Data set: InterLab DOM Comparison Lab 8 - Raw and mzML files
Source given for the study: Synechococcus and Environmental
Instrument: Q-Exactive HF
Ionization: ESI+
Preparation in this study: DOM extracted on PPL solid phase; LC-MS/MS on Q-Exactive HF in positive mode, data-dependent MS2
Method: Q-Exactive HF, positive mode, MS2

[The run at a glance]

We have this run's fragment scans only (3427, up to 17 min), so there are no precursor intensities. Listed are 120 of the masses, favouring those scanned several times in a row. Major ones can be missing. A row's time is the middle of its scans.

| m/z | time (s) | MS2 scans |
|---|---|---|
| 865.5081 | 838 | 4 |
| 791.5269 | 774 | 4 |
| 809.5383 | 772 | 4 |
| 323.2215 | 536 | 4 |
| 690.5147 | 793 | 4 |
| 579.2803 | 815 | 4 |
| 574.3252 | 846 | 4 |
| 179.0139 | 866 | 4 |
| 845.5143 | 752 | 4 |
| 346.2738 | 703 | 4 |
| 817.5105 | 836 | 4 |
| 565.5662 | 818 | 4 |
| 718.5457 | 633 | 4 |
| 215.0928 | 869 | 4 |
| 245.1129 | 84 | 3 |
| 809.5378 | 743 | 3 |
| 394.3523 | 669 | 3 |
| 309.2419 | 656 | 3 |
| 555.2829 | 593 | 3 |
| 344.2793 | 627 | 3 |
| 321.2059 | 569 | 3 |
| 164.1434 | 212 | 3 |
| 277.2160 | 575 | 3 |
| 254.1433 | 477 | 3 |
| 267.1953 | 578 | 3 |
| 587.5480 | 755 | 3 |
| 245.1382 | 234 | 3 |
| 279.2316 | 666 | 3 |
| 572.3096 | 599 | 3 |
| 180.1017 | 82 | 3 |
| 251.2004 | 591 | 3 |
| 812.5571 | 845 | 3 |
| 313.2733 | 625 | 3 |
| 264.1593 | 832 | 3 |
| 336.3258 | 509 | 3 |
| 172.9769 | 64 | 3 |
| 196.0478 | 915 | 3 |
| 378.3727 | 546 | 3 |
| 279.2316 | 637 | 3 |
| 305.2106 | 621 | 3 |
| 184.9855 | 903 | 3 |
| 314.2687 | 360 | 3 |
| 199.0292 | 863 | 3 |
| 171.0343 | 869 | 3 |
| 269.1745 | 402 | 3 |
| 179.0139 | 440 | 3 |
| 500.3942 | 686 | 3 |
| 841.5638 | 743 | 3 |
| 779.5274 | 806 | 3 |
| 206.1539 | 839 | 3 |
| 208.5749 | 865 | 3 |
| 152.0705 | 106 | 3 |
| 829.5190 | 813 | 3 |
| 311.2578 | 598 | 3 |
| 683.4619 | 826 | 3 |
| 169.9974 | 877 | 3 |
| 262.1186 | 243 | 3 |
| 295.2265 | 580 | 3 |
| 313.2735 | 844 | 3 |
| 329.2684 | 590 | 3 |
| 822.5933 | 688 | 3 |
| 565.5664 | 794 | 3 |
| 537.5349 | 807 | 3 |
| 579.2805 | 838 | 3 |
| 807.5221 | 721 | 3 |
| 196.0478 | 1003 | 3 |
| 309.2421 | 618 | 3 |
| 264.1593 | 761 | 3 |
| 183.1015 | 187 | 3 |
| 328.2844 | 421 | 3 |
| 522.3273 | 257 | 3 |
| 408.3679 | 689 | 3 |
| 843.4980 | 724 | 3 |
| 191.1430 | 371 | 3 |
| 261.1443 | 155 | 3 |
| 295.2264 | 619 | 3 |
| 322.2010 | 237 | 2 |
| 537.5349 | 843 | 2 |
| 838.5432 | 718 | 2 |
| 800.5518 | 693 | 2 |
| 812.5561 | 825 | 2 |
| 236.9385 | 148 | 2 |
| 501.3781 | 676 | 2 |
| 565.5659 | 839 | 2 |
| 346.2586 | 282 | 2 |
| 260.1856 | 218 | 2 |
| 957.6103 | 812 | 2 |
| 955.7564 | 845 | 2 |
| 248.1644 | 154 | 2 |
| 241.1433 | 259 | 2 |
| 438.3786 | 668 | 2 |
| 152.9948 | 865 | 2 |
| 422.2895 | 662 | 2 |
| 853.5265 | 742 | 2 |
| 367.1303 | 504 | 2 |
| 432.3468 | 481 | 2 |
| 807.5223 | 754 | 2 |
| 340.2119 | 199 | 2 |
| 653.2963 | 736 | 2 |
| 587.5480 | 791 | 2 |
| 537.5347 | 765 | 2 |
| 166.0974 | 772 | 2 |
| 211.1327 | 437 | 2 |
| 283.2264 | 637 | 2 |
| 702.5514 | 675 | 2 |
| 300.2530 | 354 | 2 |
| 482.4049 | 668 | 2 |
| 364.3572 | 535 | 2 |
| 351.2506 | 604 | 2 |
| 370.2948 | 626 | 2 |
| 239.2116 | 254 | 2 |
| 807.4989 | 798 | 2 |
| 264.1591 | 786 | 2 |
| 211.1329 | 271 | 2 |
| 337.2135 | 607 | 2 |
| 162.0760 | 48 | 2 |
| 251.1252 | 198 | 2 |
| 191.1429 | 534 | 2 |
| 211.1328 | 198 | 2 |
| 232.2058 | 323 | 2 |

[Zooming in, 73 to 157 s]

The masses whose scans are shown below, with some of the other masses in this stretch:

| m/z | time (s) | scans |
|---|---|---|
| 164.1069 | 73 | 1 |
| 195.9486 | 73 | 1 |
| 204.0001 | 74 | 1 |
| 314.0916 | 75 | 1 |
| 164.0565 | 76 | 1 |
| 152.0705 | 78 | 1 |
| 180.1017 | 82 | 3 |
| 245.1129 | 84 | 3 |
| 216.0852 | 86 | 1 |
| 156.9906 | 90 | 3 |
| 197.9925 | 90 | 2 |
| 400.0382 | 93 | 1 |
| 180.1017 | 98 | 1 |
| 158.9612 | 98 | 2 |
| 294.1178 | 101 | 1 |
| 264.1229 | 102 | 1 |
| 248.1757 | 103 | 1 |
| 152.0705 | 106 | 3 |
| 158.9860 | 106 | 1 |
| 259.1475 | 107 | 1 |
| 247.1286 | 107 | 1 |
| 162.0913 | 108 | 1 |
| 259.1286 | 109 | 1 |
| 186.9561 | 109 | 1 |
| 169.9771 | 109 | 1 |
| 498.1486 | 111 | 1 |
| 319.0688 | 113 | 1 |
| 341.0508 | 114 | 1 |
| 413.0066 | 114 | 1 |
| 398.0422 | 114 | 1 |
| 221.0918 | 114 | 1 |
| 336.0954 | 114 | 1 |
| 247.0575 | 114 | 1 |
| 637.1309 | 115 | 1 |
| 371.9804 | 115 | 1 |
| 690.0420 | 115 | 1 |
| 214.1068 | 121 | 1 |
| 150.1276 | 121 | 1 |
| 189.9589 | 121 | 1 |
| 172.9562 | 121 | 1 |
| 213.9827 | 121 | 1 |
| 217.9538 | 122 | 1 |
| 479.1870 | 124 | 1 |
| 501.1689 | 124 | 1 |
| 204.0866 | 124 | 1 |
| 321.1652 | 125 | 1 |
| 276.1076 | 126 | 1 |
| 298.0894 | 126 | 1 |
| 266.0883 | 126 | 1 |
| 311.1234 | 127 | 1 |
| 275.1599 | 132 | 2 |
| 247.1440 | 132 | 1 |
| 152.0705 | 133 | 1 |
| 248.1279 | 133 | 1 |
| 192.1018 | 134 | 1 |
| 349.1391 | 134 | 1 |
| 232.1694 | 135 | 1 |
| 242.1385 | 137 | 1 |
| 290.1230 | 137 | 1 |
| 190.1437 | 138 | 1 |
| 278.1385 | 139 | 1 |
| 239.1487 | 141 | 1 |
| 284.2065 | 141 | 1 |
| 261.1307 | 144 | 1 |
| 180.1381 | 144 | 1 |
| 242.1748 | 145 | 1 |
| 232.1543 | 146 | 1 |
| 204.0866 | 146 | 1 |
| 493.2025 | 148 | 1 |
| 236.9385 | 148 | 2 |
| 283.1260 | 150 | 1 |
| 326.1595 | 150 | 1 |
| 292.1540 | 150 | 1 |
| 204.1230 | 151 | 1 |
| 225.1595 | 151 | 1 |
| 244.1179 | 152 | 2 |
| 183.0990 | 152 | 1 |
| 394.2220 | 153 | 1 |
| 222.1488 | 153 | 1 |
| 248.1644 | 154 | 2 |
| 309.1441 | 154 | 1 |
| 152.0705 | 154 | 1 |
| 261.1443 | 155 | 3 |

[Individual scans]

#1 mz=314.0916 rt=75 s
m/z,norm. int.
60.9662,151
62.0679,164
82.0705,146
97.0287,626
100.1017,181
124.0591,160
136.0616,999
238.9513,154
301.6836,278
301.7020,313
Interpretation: Ion formula probably C11H16N5O4S+.
Ranked candidates for C11H15N5O4S [M+H]+: 5'-Deoxy-5'-(methylsulfinyl)adenosine, C[S+]([O-])CC1OC(n2cnc3c(N)ncnc32)C(O)C1O, p=0.23; other, p=0.77
Fragment ions: 97.0287 = C5H5O2+

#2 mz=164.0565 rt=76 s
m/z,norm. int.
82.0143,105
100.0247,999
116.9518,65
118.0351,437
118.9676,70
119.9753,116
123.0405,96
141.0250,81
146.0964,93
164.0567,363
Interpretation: Unassigned.

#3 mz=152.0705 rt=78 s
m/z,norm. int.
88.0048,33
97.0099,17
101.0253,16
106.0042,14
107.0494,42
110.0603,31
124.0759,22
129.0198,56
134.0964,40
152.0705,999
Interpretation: Ion C8H10NO2+, likely [M+H]+ of C8H9NO2; structure open.

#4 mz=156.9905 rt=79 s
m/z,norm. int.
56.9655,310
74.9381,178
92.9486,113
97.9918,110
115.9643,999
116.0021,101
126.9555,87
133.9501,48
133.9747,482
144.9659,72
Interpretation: Likely inorganic or metal-containing ion.

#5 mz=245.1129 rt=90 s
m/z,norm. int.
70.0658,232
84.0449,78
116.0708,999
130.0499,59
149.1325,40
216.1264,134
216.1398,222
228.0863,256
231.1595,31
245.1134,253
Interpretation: [M+H]+ of C10H16N2O5; best candidate, uncertain: gamma-Glutamylproline, NC(CCC(=O)N1CCCC1C(=O)O)C(=O)O.
Ranked candidates for C10H16N2O5 [M+H]+: gamma-Glutamylproline, NC(CCC(=O)N1CCCC1C(=O)O)C(=O)O, p=0.59; Glu-Pro, NC(CCC(=O)O)C(=O)N1CCCC1C(=O)O, p=0.04; other, p=0.37
Fragment ions: 70.0658 = C4H8N+ (C6H9NO5 lost); 84.0449 = C4H6NO+ (C6H11NO4 lost); 116.0708 = C5H10NO2+ (C5H7NO3 lost); 130.0499 = C5H8NO3+ (C5H9NO2 lost); 228.0863 = C10H14NO5+ (NH3 lost); 245.1134 = precursor

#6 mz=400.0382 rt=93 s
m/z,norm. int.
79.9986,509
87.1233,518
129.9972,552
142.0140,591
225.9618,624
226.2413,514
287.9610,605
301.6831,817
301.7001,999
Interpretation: Likely inorganic or metal-containing ion. A better scan would help confirm this.

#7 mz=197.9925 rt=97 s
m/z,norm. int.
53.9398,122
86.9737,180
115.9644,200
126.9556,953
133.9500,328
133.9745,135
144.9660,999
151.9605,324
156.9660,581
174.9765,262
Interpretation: Likely inorganic or metal-containing ion.

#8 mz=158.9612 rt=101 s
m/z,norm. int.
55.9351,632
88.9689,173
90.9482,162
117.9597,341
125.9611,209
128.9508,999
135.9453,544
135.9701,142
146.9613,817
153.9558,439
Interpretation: Likely inorganic or metal-containing ion.

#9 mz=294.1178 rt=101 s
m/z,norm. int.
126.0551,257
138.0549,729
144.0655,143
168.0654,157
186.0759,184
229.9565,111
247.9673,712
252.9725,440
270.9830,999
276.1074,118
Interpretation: Ion C11H20NO8+, likely [M+H]+ of C11H19NO8; structure open. Much of the strong signal is not assigned to this ion.

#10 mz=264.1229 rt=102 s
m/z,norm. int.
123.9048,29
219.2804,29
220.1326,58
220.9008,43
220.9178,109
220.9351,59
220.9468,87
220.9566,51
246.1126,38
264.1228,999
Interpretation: Composition C14H18NO4+; not identified further. A better scan would help confirm this.

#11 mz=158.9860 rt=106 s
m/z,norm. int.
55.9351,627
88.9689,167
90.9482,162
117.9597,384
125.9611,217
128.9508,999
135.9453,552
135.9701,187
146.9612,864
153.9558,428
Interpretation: Likely inorganic or metal-containing ion.

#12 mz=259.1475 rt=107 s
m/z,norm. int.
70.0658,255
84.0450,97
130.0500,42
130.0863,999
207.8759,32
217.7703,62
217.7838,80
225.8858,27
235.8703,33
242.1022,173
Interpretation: By mass alone: 130.0863 C6H12NO2+, 84.0450 C4H6NO+. Tentative formulas, best first: C12H23N2O2S+ 0.23.

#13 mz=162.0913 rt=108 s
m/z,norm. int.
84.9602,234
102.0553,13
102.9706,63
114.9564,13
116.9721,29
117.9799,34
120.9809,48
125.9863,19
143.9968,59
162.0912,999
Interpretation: Composition C10H12NO+; not identified further. This ion alone may not settle the call.

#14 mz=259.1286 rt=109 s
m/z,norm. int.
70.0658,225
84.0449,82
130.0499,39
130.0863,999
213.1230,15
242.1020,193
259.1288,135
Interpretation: Ion C11H19N2O5+, likely [M+H]+ of C11H18N2O5; structure open. Class: Carboxylic acids and derivatives.
Ranked candidates for C11H18N2O5 [M+H]+: COC(=O)C1CCCN1C(=O)CCC(N)C(=O)O (in silico), p=0.14; other, p=0.86
Fragment ions: 70.0658 = C4H8N+ (C7H11NO5 lost); 84.0449 = C4H6NO+ (C7H13NO4 lost); 130.0863 = C6H12NO2+ (C5H7NO3 lost); 242.1020 = C11H16NO5+ (NH3 lost); 259.1288 = precursor

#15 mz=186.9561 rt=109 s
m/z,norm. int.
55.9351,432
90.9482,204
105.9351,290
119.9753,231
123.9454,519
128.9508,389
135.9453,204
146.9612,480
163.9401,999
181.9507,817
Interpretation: Likely inorganic or metal-containing ion.

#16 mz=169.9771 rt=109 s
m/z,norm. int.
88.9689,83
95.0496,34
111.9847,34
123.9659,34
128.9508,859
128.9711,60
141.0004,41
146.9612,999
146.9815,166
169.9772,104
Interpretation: Likely inorganic or metal-containing ion.

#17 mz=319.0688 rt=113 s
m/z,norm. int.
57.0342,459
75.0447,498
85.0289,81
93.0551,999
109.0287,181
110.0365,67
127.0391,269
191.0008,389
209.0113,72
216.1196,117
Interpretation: Ion C9H19O10S+, likely [M+H]+ of C9H18O10S; structure open.
Ranked candidates for C9H18O10S [M+H]+: O=S(=O)(O)CC1OC(OCC(O)CO)C(O)C(O)C1O, p=0.48; O=S(=O)(O)CC1OC(OC(CO)CO)C(O)C(O)C1O, p=0.12; other, p=0.40
Fragment ions: 57.0342 = C3H5O+; 75.0447 = C3H7O2+; 85.0289 = C4H5O2+; 93.0551 = C3H9O3+; 109.0287 = C6H5O2+; 127.0391 = C6H7O3+; 191.0008 = C6H7O5S+; 209.0113 = C6H9O6S+

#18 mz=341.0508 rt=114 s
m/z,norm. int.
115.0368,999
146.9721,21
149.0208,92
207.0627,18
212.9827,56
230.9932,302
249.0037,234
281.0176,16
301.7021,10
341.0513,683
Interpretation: Elutes with scan 17, and the two masses fit one molecule, C9H18O10S, as [M+H]+ there and [M+Na]+ here. [M+Na]+ of C9H18O10S; probably O=S(=O)(O)CC1OC(OCC(O)CO)C(O)C(O)C1O or a near isomer. Class: Glycerolipids.
Fragment ions: 115.0368 = C3H8NaO3+; 249.0037 = C6H10NaO7S+ (C3H8O3 lost); 341.0513 = precursor

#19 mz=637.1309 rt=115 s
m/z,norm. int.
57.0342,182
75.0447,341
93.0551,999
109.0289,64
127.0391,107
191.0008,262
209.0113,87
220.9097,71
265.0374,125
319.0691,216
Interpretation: Elutes with scan 18, and together they fit one molecule, C9H18O10S, as [M+Na]+ there and [2M+H]+ here. So this ion is probably C18H37O20S2+.
Fragment ions: 57.0342 = C3H5O+; 75.0447 = C3H7O2+; 93.0551 = C3H9O3+; 109.0289 = C6H5O2+; 127.0391 = C6H7O3+; 191.0008 = C6H7O5S+; 209.0113 = C6H9O6S+; 265.0374 = C9H13O7S+; 319.0691 = C9H19O10S+

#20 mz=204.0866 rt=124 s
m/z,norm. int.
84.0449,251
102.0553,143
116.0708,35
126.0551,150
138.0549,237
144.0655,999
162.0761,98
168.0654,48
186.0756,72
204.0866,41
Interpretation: Composition C8H14NO5+; not identified further.
Fragment ions: 84.0449 = C4H6NO+ (C4H8O4 lost); 102.0553 = C4H8NO2+ (C4H6O3 lost); 126.0551 = C6H8NO2+ (C2H6O3 lost); 138.0549 = C7H8NO2+; 144.0655 = C6H10NO3+ (C2H4O2 lost); 162.0761 = C6H12NO4+ (C2H2O lost); 168.0654 = C8H10NO3+ (2 H2O lost); 186.0756 = C8H12NO4+ (H2O lost); 204.0866 = precursor

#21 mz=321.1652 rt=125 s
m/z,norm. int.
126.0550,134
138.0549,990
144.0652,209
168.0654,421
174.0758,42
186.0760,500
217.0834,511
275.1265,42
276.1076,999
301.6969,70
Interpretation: Composition C13H25N2O7+; not identified further.
Fragment ions: 126.0550 = C6H8NO2+ (C7H17NO5 lost); 138.0549 = C7H8NO2+; 144.0652 = C6H10NO3+ (C7H15NO4 lost); 168.0654 = C8H10NO3+; 174.0758 = C7H12NO4+ (C6H13NO3 lost); 186.0760 = C8H12NO4+ (C5H13NO3 lost); 276.1076 = C11H18NO7+ (C2H7N lost)

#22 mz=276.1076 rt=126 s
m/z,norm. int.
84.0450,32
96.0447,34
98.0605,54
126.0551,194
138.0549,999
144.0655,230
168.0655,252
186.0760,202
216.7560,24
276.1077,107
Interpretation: Composition C11H18NO7+; not identified further. Class: Organooxygen compounds.
Fragment ions: 98.0605 = C5H8NO+ (C6H10O6 lost); 126.0551 = C6H8NO2+ (C5H10O5 lost); 138.0549 = C7H8NO2+ (C4H10O5 lost); 144.0655 = C6H10NO3+ (C5H8O4 lost); 168.0655 = C8H10NO3+ (C3H8O4 lost); 186.0760 = C8H12NO4+ (C3H6O3 lost); 276.1077 = precursor

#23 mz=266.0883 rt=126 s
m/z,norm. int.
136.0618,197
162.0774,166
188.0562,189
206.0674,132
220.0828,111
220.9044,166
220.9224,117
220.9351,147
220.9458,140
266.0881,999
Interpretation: Ion C10H12N5O4+, likely [M+H]+ of C10H11N5O4; structure open.
Fragment ions: 136.0618 = C5H6N5+ (C5H6O4 lost); 162.0774 = C7H8N5+ (C3H4O4 lost); 188.0562 = C8H6N5O+ (C2H6O3 lost); 206.0674 = C8H8N5O2+ (C2H4O2 lost); 220.0828 = C9H10N5O2+ (CH2O2 lost); 266.0881 = precursor

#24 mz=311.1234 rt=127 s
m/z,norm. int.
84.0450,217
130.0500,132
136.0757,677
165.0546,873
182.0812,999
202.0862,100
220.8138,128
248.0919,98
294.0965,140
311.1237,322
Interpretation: [M+H]+, C14H18N2O6, NC(CCC(O)=NC(Cc1ccc(O)cc1)C(=O)O)C(=O)O, Glutamyltyrosine [level 2].
Fragment ions: 84.0450 = C4H6NO+; 130.0500 = C5H8NO3+ (C9H11NO3 lost); 136.0757 = C8H10NO+ tyrosine immonium; 165.0546 = C9H9O3+ from *C(Cc1ccc(O)cc1)C(=O)O; 182.0812 = C9H12NO3+ (C5H7NO3 lost); 202.0862 = C12H12NO2+ (C2H7NO4 lost); 248.0919 = C13H14NO4+ (CH5NO2 lost); 311.1237 = precursor

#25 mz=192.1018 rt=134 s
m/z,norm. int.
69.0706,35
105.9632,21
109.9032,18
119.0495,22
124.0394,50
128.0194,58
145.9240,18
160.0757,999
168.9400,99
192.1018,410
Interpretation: Composition C11H14NO2+; not identified further.
Fragment ions: 124.0394 = C6H6NO2+ (C5H8 lost); 160.0757 = C10H10NO+ (CH4O lost); 192.1018 = precursor

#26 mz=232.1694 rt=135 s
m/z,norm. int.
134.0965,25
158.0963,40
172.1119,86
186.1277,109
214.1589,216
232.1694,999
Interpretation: Ion C15H22NO+, likely [M+H]+ of C15H21NO; structure open.
Fragment ions: 134.0965 = C9H12N+ (C6H10O lost); 158.0963 = C11H12N+ (C4H10O lost); 172.1119 = C12H14N+ (C3H8O lost); 186.1277 = C13H16N+ (C2H6O lost); 214.1589 = C15H20N+ (H2O lost); 232.1694 = precursor

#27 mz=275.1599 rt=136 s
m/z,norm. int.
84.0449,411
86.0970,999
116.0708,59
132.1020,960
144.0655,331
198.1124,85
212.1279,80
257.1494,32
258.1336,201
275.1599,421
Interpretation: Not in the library, but it fragments like gamma-Glutamylleucine (CC(C)CC(NC(=O)CCC(N)C(=O)O)C(=O)O) offset by +14.0157 = +CH2. Formula C12H22N2O5, [M+H]+. Reads as one more CH2 (methylated form or homolog).
Fragment ions: 84.0449 = C4H6NO+ (C8H17NO4 lost); 86.0970 = C5H12N+ (C7H11NO5 lost); 116.0708 = C5H10NO2+ (C7H13NO3 lost); 132.1020 = C6H14NO2+ (C6H9NO3 lost); 144.0655 = C6H10NO3+ (C6H13NO2 lost); 198.1124 = C10H16NO3+ (C2H7NO2 lost); 212.1279 = C11H18NO3+ (CH5NO2 lost); 257.1494 = C12H21N2O4+ (H2O lost); 258.1336 = C12H20NO5+ (NH3 lost); 275.1599 = precursor

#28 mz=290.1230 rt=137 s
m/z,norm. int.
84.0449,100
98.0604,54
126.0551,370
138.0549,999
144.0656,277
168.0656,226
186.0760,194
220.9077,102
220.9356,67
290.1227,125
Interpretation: Composition C12H20NO7+; not identified further.
Fragment ions: 84.0449 = C4H6NO+; 98.0604 = C5H8NO+ (C7H12O6 lost); 126.0551 = C6H8NO2+ (C6H12O5 lost); 138.0549 = C7H8NO2+ (C5H12O5 lost); 144.0656 = C6H10NO3+ (C6H10O4 lost); 168.0656 = C8H10NO3+ (C4H10O4 lost); 186.0760 = C8H12NO4+ (C4H8O3 lost); 290.1227 = precursor

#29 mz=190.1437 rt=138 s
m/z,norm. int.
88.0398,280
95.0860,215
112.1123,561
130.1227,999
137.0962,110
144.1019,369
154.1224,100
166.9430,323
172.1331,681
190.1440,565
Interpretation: Ion C9H20NO3+, likely [M+H]+ of C9H19NO3; structure open.
Ranked candidates for C9H19NO3 [M+H]+: CCCCCC(O)C(N)CC(=O)O (in silico), p=0.12; other, p=0.88
Fragment ions: 88.0398 = C3H6NO2+ (C6H14O lost); 95.0860 = C7H11+; 112.1123 = C7H14N+ (C2H6O3 lost); 130.1227 = C7H16NO+ (C2H4O2 lost); 137.0962 = C9H13O+ (2 H2O + NH3 lost); 144.1019 = C7H14NO2+ (C2H6O lost); 154.1224 = C9H16NO+ (2 H2O lost); 172.1331 = C9H18NO2+ (H2O lost); 190.1440 = precursor

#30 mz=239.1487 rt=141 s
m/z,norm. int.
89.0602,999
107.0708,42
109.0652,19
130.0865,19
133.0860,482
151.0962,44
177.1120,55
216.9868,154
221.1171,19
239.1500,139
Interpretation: Composition C10H23O6+; not identified further. Class: Organooxygen compounds. May be an in-source fragment.
Fragment ions: 89.0602 = C4H9O2+ (C6H14O4 lost); 107.0708 = C4H11O3+ (C6H12O3 lost); 133.0860 = C6H13O3+ (C4H10O3 lost); 151.0962 = C6H15O4+ (C4H8O2 lost); 177.1120 = C8H17O4+ (C2H6O2 lost); 239.1500 = precursor

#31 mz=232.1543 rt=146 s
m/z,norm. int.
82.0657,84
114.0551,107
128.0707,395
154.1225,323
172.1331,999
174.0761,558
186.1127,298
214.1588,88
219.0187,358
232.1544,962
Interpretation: Composition C11H22NO4+; not identified further.
Fragment ions: 82.0657 = C5H8N+ (C6H14O4 lost); 114.0551 = C5H8NO2+ (C6H14O2 lost); 128.0707 = C6H10NO2+ (C5H12O2 lost); 154.1225 = C9H16NO+ (C2H6O3 lost); 172.1331 = C9H18NO2+ (C2H4O2 lost); 174.0761 = C7H12NO4+ (C4H10 lost); 186.1127 = C9H16NO3+ (C2H6O lost); 232.1544 = precursor

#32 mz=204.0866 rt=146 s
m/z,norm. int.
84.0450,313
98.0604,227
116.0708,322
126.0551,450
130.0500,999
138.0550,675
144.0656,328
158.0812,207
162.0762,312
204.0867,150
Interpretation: Ion C8H14NO5+, likely [M+H]+ of C8H13NO5; structure open. Class: Carboxylic acids and derivatives.
Ranked candidates for C8H13NO5 [M+H]+: N2-Acetyl-aminoadipate, CC(=O)NC(CCCC(=O)O)C(=O)O, p=0.10; 2-acetamido-5-methoxy-5-oxopentanoic acid, COC(=O)CCC(NC(C)=O)C(=O)O (in silico), p=0.05; other, p=0.85
Fragment ions: 84.0450 = C4H6NO+ (C4H8O4 lost); 98.0604 = C5H8NO+ (C3H6O4 lost); 116.0708 = C5H10NO2+ (C3H4O3 lost); 126.0551 = C6H8NO2+ (C2H6O3 lost); 130.0500 = C5H8NO3+ (C3H6O2 lost); 138.0550 = C7H8NO2+; 144.0656 = C6H10NO3+ (C2H4O2 lost); 158.0812 = C7H12NO3+ (CH2O2 lost); 162.0762 = C6H12NO4+ (C2H2O lost); 204.0867 = precursor

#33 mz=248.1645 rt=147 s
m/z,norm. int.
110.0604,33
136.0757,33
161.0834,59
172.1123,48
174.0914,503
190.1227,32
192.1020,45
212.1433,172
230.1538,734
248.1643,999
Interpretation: Ion C15H22NO2+, likely [M+H]+ of C15H21NO2; structure open.
Ranked candidates for C15H21NO2 [M+H]+: Cc1cccc(C(=O)C2CC(C)(C)OC2(C)C)n1, p=0.05; Cc1ccnc(C(=O)C2CC(C)(C)OC2(C)C)c1, p=0.05; other, p=0.90
Fragment ions: 110.0604 = C6H8NO+ (C9H14O lost); 136.0757 = C8H10NO+ (C7H12O lost); 172.1123 = C12H14N+ (C3H8O2 lost); 174.0914 = C11H12NO+ (C4H10O lost); 190.1227 = C12H16NO+ (C3H6O lost); 192.1020 = C11H14NO2+ (C4H8 lost); 212.1433 = C15H18N+ (2 H2O lost); 230.1538 = C15H20NO+ (H2O lost); 248.1643 = precursor

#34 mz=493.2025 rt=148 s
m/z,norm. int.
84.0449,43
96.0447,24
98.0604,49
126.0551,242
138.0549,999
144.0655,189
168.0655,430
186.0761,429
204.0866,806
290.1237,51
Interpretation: Ion C20H33N2O12+, likely [M+H]+ of C20H32N2O12; structure open.
Fragment ions: 84.0449 = C4H6NO+; 98.0604 = C5H8NO+; 126.0551 = C6H8NO2+; 138.0549 = C7H8NO2+; 144.0655 = C6H10NO3+; 168.0655 = C8H10NO3+; 186.0761 = C8H12NO4+; 204.0866 = C8H14NO5+; 290.1237 = C12H20NO7+

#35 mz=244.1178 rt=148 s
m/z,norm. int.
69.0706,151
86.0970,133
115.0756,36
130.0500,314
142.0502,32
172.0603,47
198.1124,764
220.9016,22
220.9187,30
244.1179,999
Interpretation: Composition C11H18NO5+; not identified further.
Fragment ions: 69.0706 = C5H9+ (C6H9NO5 lost); 86.0970 = C5H12N+ (C6H6O5 lost); 115.0756 = C6H11O2+ (C5H7NO3 lost); 130.0500 = C5H8NO3+ (C6H10O2 lost); 142.0502 = C6H8NO3+ (C5H10O2 lost); 172.0603 = C7H10NO4+ (C4H8O lost); 198.1124 = C10H16NO3+ (CH2O2 lost); 244.1179 = precursor

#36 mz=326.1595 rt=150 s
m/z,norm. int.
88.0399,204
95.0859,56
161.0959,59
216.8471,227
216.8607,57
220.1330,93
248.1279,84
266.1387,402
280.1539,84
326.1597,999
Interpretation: Ion C16H24NO6+, likely [M+H]+ of C16H23NO6; structure open.
Fragment ions: 88.0399 = C3H6NO2+; 95.0859 = C7H11+; 161.0959 = C11H13O+ (C5H11NO5 lost); 220.1330 = C13H18NO2+ (C3H6O4 lost); 248.1279 = C14H18NO3+ (C2H6O3 lost); 266.1387 = C14H20NO4+ (C2H4O2 lost); 280.1539 = C15H22NO4+ (CH2O2 lost); 326.1597 = precursor

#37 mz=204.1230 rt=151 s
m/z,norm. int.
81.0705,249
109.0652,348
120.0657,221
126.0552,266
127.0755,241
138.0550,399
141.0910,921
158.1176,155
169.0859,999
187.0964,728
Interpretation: Composition C9H18NO4+; not identified further.
Fragment ions: 81.0705 = C6H9+ (C3H9NO4 lost); 109.0652 = C7H9O+; 127.0755 = C7H11O2+ (C2H7NO2 lost); 141.0910 = C8H13O2+ (CH5NO2 lost); 158.1176 = C8H16NO2+ (CH2O2 lost); 169.0859 = C9H13O3+ (H2O + NH3 lost); 187.0964 = C9H15O4+ (NH3 lost)

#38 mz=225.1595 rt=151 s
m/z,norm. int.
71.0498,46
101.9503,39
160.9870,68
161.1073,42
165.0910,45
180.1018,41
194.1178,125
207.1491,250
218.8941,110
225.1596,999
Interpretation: Composition C12H21N2O2+; not identified further.
Fragment ions: 71.0498 = C4H7O+ (C8H14N2O lost); 161.1073 = C10H13N2+; 165.0910 = C10H13O2+ (C2H8N2 lost); 180.1018 = C10H14NO2+ (C2H7N lost); 194.1178 = C11H16NO2+ (CH5N lost); 207.1491 = C12H19N2O+ (H2O lost); 225.1596 = precursor

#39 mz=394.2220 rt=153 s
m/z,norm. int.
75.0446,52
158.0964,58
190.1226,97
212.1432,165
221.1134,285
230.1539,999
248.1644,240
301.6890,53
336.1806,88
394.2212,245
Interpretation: Composition C21H32NO6+; not identified further.
Fragment ions: 75.0446 = C3H7O2+; 158.0964 = C11H12N+; 190.1226 = C12H16NO+; 212.1432 = C15H18N+ (C6H14O6 lost); 230.1539 = C15H20NO+ (C6H12O5 lost); 248.1644 = C15H22NO2+ (C6H10O4 lost); 336.1806 = C18H26NO5+ (C3H6O lost); 394.2212 = precursor

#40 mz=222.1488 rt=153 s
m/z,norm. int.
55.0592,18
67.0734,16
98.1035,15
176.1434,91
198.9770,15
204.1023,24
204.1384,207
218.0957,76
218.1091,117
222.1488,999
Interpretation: Composition C13H20NO2+; not identified further.
Fragment ions: 176.1434 = C12H18N+ (CH2O2 lost); 204.1384 = C13H18NO+ (H2O lost); 222.1488 = precursor

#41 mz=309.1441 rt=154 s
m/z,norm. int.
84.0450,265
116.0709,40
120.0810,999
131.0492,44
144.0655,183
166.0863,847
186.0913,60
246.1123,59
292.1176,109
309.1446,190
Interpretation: Ion C15H21N2O5+, likely [M+H]+ of C15H20N2O5; structure open.
Ranked candidates for C15H20N2O5 [M+H]+: COC(=O)C(N)CCC(=O)NC(Cc1ccccc1)C(=O)O (in silico), p=0.16; other, p=0.84
Fragment ions: 84.0450 = C4H6NO+; 116.0709 = C5H10NO2+ (C10H11NO3 lost); 120.0810 = C8H10N+ (C7H11NO5 lost); 131.0492 = C9H7O+ (C6H14N2O4 lost); 144.0655 = C6H10NO3+ (C9H11NO2 lost); 166.0863 = C9H12NO2+ (C6H9NO3 lost); 186.0913 = C12H12NO+ (C3H9NO4 lost); 246.1123 = C14H16NO3+ (CH5NO2 lost); 292.1176 = C15H18NO5+ (NH3 lost); 309.1446 = precursor

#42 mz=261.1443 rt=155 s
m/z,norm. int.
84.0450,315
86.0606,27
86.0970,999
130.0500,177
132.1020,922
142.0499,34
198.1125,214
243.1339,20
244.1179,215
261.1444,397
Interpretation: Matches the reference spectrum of gamma-Glutamylleucine. Formula C11H20N2O5, ion [M+H]+, structure CC(C)CC(NC(=O)CCC(N)C(=O)O)C(=O)O. No standard was run, so an isomer is possible.
Fragment ions: 84.0450 = C4H6NO+ (C7H15NO4 lost); 86.0606 = C4H8NO+ (C7H13NO4 lost); 86.0970 = C5H12N+ (C6H9NO5 lost); 130.0500 = C5H8NO3+ (C6H13NO2 lost); 132.1020 = C6H14NO2+ (C5H7NO3 lost); 142.0499 = C6H8NO3+ (C5H13NO2 lost); 198.1125 = C10H16NO3+ (CH5NO2 lost); 243.1339 = C11H19N2O4+ (H2O lost); 244.1179 = C11H18NO5+ (NH3 lost); 261.1444 = precursor

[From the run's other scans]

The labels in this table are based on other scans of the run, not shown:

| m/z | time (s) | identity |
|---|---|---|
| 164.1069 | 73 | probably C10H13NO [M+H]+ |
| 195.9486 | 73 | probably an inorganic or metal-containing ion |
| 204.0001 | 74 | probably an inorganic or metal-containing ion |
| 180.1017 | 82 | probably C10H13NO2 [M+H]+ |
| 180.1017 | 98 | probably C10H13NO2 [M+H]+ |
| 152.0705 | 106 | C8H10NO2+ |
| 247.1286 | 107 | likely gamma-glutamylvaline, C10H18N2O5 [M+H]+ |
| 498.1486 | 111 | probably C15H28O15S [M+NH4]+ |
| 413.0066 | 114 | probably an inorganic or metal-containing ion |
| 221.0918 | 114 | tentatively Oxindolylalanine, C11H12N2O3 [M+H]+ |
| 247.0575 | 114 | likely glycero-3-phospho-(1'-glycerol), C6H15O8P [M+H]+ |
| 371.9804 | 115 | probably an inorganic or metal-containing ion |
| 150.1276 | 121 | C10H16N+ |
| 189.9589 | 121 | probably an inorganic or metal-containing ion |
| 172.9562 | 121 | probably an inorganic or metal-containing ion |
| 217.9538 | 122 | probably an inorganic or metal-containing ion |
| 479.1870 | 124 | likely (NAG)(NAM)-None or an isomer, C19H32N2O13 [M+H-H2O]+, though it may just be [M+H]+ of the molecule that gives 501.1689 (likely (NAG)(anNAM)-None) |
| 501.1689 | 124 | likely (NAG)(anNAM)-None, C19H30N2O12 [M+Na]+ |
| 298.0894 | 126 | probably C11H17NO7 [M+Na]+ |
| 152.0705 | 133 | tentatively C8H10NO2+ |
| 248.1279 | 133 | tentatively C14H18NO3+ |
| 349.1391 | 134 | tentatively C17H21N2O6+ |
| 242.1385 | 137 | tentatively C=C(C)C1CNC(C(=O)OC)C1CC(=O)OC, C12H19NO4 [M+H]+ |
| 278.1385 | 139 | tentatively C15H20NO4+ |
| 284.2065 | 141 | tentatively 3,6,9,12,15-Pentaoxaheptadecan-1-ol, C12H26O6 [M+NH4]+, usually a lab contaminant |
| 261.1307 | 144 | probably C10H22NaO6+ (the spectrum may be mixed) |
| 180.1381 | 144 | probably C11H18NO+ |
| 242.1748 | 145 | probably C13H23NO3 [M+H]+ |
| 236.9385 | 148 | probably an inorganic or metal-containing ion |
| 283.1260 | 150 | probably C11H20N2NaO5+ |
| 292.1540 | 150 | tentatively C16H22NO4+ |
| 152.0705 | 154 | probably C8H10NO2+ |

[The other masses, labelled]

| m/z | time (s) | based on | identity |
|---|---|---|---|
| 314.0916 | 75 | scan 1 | tentatively C11H16N5O4S+ |
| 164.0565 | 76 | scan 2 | no label |
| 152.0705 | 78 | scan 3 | probably C8H9NO2 [M+H]+ |
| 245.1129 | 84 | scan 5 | tentatively gamma-Glutamylproline, C10H16N2O5 [M+H]+ |
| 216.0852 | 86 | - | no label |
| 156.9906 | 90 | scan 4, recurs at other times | probably an inorganic or metal-containing ion (perhaps background, or a peak's tail) |
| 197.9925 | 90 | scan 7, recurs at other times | probably an inorganic or metal-containing ion (perhaps background, or a peak's tail) |
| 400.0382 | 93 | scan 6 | probably an inorganic or metal-containing ion |
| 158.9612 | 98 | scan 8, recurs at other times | probably an inorganic or metal-containing ion (perhaps background, or a peak's tail) |
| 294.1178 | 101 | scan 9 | probably C11H19NO8 [M+H]+ (the spectrum may be mixed) |
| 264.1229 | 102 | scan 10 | probably C14H18NO4+ |
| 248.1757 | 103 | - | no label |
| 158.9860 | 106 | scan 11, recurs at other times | probably an inorganic or metal-containing ion (perhaps background, or a peak's tail) |
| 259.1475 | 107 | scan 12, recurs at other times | no label (perhaps background, or a peak's tail) |
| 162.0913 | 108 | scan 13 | probably C10H12NO+ |
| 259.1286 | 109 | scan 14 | probably C11H18N2O5 [M+H]+ |
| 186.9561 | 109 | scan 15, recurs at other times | probably an inorganic or metal-containing ion (perhaps background, or a peak's tail) |
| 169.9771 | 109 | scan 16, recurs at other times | probably an inorganic or metal-containing ion (perhaps background, or a peak's tail) |
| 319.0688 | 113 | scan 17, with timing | probably [M+H]+ of the molecule that gives 341.0508 (likely O=S(=O)(O)CC1OC(OCC(O)CO)C(O)C(O)C1O or an isomer) |
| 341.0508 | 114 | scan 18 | likely O=S(=O)(O)CC1OC(OCC(O)CO)C(O)C(O)C1O or an isomer, C9H18O10S [M+Na]+ |
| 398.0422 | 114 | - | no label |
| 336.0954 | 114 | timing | probably [M+NH4]+ of the molecule that gives 341.0508 (likely O=S(=O)(O)CC1OC(OCC(O)CO)C(O)C(O)C1O or an isomer) |
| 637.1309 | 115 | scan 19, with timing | probably [2M+H]+ of the molecule that gives 341.0508 (likely O=S(=O)(O)CC1OC(OCC(O)CO)C(O)C(O)C1O or an isomer) |
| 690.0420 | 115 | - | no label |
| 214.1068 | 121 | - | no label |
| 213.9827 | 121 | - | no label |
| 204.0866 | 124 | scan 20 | C8H14NO5+ |
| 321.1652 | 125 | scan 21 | C13H25N2O7+ |
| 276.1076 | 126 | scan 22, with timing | probably [M+H]+ of the molecule that gives 298.0894 (C11H17NO7) |
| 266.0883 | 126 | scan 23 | probably C10H11N5O4 [M+H]+ |
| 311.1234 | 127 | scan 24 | putatively Glutamyltyrosine, C14H18N2O6 [M+H]+ |
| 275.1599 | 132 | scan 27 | probably C12H22N2O5 [M+H]+ |
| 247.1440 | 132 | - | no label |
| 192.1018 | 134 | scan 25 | C11H14NO2+ |
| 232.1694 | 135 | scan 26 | probably C15H21NO [M+H]+ |
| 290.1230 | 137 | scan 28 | C12H20NO7+ |
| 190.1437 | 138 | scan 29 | probably C9H19NO3 [M+H]+ |
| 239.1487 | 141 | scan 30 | C10H23O6+ |
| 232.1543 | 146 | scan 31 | C11H22NO4+ |
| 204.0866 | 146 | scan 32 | probably C8H13NO5 [M+H]+ |
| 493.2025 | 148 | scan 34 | probably C20H32N2O12 [M+H]+ |
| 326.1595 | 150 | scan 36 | probably C16H23NO6 [M+H]+ |
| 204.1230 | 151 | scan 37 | C9H18NO4+ |
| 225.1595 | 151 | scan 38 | C12H21N2O2+ |
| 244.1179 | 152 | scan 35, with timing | probably [M+H-NH3]+ of the molecule that gives 261.1443 (putatively gamma-Glutamylleucine or an isomer) |
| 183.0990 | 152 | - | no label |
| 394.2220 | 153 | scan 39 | C21H32NO6+ |
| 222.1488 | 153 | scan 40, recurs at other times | C13H20NO2+ (perhaps background, or a peak's tail) |
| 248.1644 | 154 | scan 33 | probably C15H21NO2 [M+H]+ |
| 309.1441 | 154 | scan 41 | probably C15H20N2O5 [M+H]+ |
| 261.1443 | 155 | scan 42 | putatively gamma-Glutamylleucine or an isomer, C11H20N2O5 [M+H]+ |

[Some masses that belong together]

- At 114 s, 4 masses probably come from one molecule, likely O=S(=O)(O)CC1OC(OCC(O)CO)C(O)C(O)C1O or an isomer (C9H18O10S): 341.0508 [M+Na]+, 319.0688 [M+H]+, 336.0954 [M+NH4]+ and 637.1309 [2M+H]+.
- At 126 s, 2 masses probably come from one molecule, C11H17NO7: 298.0894 [M+Na]+ and 276.1076 [M+H]+.
- At 155 s, 2 masses probably come from one molecule, putatively gamma-Glutamylleucine or an isomer (C11H20N2O5): 261.1443 [M+H]+ and 244.1179 [M+H-NH3]+.